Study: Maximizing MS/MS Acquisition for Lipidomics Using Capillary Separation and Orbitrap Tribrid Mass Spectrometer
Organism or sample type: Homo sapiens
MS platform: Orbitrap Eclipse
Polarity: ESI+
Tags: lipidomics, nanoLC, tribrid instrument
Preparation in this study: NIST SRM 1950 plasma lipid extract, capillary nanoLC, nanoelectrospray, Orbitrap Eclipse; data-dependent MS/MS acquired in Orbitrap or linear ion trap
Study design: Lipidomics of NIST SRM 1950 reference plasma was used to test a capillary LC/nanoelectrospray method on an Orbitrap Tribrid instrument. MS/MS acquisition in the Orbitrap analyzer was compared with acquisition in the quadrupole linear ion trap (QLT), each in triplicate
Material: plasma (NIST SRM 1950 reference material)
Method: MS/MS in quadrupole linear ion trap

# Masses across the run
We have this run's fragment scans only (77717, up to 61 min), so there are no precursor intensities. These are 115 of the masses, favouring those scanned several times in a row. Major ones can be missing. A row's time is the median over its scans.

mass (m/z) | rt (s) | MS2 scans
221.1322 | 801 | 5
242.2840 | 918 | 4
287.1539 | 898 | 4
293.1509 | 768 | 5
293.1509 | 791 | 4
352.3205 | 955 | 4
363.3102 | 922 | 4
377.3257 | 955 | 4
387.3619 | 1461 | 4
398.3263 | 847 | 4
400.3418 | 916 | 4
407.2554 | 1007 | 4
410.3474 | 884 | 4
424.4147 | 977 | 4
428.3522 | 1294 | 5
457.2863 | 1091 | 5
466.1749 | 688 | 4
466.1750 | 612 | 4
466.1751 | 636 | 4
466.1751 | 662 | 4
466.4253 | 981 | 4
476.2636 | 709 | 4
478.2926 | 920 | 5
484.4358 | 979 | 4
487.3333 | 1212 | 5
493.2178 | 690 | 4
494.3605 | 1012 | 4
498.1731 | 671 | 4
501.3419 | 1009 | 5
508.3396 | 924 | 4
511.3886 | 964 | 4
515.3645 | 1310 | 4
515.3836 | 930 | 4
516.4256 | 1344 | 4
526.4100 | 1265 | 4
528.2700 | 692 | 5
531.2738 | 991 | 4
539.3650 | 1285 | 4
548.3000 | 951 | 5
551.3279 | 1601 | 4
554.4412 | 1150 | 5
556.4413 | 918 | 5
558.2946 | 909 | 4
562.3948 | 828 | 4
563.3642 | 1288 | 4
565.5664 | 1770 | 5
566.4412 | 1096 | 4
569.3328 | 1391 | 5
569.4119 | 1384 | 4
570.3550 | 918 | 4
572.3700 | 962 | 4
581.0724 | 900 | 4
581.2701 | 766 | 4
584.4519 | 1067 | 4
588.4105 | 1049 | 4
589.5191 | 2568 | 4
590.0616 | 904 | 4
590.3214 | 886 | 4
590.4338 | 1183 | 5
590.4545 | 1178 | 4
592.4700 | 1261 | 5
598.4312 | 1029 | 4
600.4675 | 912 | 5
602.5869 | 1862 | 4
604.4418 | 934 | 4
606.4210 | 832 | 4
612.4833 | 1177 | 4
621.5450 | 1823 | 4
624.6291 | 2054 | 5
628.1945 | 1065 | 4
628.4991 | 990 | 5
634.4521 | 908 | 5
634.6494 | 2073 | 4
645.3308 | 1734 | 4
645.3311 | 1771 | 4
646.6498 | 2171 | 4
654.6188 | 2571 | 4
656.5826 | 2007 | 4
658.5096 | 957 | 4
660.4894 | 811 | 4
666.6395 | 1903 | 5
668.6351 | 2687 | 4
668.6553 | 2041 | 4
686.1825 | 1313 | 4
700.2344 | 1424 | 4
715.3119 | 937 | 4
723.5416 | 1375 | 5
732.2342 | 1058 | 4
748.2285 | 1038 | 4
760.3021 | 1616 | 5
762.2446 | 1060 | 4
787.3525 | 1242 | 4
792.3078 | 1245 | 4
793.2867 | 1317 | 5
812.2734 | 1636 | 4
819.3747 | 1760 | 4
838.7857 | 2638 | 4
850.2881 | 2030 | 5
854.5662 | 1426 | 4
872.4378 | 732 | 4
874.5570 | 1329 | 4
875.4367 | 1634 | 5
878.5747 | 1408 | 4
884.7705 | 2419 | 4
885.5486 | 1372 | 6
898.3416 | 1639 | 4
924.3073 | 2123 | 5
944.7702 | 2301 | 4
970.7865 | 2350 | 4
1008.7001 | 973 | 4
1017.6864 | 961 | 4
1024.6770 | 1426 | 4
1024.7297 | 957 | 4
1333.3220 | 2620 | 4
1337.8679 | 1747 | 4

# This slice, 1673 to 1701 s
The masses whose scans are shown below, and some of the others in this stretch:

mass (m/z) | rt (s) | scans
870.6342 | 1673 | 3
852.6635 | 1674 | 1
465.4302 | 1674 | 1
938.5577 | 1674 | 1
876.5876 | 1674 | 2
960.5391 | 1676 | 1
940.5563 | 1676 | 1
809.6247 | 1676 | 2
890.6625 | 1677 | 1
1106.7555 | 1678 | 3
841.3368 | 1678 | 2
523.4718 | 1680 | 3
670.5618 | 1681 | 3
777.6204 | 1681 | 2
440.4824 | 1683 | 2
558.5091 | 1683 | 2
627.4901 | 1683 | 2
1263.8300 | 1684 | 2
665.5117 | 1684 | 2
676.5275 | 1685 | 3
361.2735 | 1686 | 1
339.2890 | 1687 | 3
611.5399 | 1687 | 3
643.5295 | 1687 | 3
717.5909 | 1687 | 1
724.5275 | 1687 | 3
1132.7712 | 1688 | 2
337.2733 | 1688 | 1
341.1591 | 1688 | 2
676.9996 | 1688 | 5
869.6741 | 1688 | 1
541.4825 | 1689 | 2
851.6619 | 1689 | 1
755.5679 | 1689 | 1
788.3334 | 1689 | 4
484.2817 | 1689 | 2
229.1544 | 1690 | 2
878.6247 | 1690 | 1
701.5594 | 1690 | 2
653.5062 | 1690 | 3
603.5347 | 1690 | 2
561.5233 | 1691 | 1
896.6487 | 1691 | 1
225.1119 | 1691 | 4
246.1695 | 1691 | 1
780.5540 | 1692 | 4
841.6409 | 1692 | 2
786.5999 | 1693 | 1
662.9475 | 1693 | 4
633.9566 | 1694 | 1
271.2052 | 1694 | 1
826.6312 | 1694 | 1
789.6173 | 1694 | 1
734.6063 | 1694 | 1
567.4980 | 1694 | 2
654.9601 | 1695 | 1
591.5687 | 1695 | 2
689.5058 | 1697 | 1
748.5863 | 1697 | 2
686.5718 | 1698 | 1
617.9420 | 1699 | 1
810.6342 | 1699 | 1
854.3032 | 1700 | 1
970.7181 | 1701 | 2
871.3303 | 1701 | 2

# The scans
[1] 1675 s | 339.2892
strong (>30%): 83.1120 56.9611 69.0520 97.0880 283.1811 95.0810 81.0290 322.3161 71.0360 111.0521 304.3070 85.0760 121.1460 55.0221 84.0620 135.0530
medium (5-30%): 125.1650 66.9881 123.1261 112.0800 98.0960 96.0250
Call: Formula: undetermined. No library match.

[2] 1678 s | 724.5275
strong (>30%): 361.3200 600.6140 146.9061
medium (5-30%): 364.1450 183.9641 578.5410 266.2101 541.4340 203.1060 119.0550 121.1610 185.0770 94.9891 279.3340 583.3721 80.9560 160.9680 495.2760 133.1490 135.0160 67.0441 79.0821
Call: Ion formula probably C39H76NNaO7P+. Another ion of the same compound would help confirm this.

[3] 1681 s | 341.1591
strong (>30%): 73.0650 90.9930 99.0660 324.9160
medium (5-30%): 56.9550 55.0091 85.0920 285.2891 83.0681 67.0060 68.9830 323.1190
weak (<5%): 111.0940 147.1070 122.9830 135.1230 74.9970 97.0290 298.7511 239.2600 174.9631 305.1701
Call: Formula: undetermined. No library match.

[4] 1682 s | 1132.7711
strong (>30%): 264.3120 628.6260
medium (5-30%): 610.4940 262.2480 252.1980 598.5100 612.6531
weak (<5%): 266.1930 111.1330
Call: Ion formula C60H110NO18+; adduct and structure open. This scan alone may not settle the call. Much of the strong signal is not assigned to this ion.

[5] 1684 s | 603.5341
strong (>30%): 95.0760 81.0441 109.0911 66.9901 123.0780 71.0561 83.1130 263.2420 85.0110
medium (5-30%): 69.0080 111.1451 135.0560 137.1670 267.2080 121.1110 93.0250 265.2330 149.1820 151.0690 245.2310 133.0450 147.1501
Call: Ion formula probably C39H71O4+.

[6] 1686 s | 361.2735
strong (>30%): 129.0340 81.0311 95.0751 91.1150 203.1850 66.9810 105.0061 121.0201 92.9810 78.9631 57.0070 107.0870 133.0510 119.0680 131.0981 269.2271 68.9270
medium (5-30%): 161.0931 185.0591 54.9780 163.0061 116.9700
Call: Ion formula probably C23H37O3+. Much of the strong signal is not assigned to this ion.

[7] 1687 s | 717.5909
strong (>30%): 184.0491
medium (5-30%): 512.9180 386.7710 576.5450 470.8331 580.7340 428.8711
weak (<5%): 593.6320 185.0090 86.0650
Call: A weak lead: PE-Cer 38:1;O2, C40H81N2O6P, [M+H]+. Estimated probability 0.57.
Peaks:
- 576.5450 = C34H75NO3P+
- 593.6320 = C39H81N2O+

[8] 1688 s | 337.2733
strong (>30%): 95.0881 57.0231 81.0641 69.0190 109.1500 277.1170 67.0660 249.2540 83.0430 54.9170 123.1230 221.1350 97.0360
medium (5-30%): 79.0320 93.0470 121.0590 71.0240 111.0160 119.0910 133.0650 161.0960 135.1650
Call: Formula: undetermined. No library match.

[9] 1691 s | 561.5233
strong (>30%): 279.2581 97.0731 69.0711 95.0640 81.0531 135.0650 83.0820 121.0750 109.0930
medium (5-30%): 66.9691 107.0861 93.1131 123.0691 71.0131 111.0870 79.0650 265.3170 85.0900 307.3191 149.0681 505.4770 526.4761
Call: Formula: undetermined. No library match.

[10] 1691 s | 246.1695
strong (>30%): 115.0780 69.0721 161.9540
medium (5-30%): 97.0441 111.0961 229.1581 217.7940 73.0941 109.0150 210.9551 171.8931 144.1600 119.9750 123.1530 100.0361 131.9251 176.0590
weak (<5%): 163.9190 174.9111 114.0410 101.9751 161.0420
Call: Ion formula probably C12H24NO4+. This scan alone may not settle the call. Much of the strong signal is not assigned to this ion.

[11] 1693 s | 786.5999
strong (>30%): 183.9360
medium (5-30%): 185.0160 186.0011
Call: Ion formula probably C44H85NO8P+. Much of the strong signal is not assigned to this ion.

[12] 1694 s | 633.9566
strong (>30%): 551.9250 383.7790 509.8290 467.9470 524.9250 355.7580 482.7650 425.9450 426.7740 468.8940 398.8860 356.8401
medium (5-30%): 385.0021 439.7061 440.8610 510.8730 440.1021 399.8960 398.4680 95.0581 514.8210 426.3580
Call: Likely inorganic or metal-containing ion. Estimated probability 0.65.

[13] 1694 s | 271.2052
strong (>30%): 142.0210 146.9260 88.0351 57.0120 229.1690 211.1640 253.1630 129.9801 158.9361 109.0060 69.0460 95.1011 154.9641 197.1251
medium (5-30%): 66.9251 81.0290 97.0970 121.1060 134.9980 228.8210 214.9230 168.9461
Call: Formula: undetermined. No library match.

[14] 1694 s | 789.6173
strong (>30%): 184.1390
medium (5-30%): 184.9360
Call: Ion formula probably C44H87NO8P+. The selected precursor is its M+1 isotope peak.

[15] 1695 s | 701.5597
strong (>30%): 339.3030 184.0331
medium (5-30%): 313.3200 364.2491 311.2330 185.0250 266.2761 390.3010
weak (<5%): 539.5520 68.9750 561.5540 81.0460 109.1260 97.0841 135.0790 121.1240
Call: A weak lead: SM 34:2;O2, C39H77N2O6P, [M+H]+. This scan alone may not settle the call. Estimated probability 0.52.
Peaks:
- 313.3200 = C19H41N2O+
- 339.3030 = C25H39+

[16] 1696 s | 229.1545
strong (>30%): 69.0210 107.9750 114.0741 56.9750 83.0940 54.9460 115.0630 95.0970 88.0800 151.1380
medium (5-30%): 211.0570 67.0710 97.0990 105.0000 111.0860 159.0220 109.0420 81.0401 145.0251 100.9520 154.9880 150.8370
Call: Ion formula probably C11H21N2O3+. This scan alone may not settle the call.

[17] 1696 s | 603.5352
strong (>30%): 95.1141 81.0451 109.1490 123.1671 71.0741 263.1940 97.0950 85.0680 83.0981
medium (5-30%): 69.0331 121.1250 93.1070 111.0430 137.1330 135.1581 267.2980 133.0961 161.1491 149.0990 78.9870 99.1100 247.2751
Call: Formula: undetermined. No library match.

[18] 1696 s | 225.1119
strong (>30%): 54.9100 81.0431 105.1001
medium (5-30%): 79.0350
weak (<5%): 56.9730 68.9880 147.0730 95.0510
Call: Ion formula C12H17O4+; adduct and structure open. This scan alone may not settle the call. Much of the strong signal is not assigned to this ion.

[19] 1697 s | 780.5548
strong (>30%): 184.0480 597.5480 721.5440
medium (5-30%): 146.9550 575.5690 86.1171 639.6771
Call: A weak lead: PC 36:4;O, C44H80NO9P, [M+H-H2O]+. This scan alone may not settle the call. Estimated probability 0.67.
Peaks:
- 597.5480 = C40H71NO2+•

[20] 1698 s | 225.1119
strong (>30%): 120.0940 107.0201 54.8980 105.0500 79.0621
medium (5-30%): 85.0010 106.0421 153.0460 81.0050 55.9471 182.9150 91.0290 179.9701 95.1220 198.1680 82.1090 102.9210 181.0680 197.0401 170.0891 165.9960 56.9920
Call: Ion formula C12H17O4+; adduct and structure open. This scan alone may not settle the call. Much of the strong signal is not assigned to this ion.

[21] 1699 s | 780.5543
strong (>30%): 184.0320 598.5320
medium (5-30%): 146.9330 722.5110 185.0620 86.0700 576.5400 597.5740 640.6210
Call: Ion formula probably C44H79NO8P+. This scan alone may not settle the call.

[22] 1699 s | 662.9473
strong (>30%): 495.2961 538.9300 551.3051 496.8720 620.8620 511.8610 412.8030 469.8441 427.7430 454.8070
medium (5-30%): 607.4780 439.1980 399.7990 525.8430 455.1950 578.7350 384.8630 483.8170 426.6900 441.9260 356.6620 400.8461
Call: Likely inorganic or metal-containing ion. Estimated probability 0.65.

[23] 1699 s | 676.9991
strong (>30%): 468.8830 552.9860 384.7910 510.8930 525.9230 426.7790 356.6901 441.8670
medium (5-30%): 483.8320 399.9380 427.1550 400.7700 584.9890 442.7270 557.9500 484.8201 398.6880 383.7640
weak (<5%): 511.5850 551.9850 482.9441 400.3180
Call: Likely inorganic or metal-containing ion. Estimated probability 0.65.

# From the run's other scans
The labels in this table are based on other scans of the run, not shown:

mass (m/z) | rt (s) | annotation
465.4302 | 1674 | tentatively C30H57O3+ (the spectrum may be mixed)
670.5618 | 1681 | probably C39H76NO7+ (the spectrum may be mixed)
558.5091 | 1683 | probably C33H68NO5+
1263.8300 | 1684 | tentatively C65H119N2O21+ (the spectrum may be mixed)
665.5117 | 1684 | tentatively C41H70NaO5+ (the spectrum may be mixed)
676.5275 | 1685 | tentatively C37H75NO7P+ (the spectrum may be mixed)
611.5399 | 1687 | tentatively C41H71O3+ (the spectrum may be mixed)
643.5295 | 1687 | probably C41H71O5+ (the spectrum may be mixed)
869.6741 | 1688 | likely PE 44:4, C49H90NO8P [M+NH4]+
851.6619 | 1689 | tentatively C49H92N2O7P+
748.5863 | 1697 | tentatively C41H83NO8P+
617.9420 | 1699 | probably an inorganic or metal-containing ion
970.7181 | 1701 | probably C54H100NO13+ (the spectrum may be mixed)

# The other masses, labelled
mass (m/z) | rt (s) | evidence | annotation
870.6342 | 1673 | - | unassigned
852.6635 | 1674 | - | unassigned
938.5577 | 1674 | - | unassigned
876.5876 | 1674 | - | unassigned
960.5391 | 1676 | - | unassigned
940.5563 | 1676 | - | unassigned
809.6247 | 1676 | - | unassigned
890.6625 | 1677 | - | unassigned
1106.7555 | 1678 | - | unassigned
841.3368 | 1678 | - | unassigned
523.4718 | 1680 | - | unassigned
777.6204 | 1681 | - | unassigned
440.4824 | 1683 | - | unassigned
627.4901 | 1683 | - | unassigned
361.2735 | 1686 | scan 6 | tentatively C23H37O3+ (the spectrum may be mixed)
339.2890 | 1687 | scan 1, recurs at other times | unassigned (perhaps background, or a peak's tail)
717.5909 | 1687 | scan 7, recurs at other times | tentatively PE-Cer 38:1;O2, C40H81N2O6P [M+H]+ (perhaps background, or a peak's tail)
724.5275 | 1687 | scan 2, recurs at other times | tentatively C39H76NNaO7P+ (perhaps background, or a peak's tail)
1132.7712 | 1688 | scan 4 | probably C60H110NO18+ (the spectrum may be mixed)
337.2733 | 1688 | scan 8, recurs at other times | unassigned (perhaps background, or a peak's tail)
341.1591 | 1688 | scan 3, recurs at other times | unassigned (perhaps background, or a peak's tail)
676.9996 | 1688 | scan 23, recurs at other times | probably an inorganic or metal-containing ion (perhaps background, or a peak's tail)
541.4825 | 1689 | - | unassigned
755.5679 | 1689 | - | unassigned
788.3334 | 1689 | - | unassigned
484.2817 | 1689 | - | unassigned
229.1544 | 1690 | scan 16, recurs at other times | tentatively C11H21N2O3+ (perhaps background, or a peak's tail)
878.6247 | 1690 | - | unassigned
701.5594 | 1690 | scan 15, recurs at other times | tentatively SM 34:2;O2, C39H77N2O6P [M+H]+ (perhaps background, or a peak's tail)
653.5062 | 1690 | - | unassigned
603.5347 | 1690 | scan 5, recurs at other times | tentatively C39H71O4+ (perhaps background, or a peak's tail)
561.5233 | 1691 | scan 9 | unassigned
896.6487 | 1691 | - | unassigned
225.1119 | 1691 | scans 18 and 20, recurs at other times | probably C12H17O4+ (the spectrum may be mixed) (perhaps background, or a peak's tail)
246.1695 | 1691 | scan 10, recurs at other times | tentatively C12H24NO4+ (the spectrum may be mixed) (perhaps background, or a peak's tail)
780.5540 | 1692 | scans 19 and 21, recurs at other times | tentatively PC 36:4;O, C44H80NO9P [M+H-H2O]+ (perhaps background, or a peak's tail)
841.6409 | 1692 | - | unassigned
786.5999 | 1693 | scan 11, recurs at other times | tentatively C44H85NO8P+ (the spectrum may be mixed) (perhaps background, or a peak's tail)
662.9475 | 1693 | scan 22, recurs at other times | probably an inorganic or metal-containing ion (perhaps background, or a peak's tail)
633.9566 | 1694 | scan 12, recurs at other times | probably an inorganic or metal-containing ion (perhaps background, or a peak's tail)
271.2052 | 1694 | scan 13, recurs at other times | unassigned (perhaps background, or a peak's tail)
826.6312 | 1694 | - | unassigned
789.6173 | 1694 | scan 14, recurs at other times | perhaps an isotope peak of C44H87NO8P+ (perhaps background, or a peak's tail)
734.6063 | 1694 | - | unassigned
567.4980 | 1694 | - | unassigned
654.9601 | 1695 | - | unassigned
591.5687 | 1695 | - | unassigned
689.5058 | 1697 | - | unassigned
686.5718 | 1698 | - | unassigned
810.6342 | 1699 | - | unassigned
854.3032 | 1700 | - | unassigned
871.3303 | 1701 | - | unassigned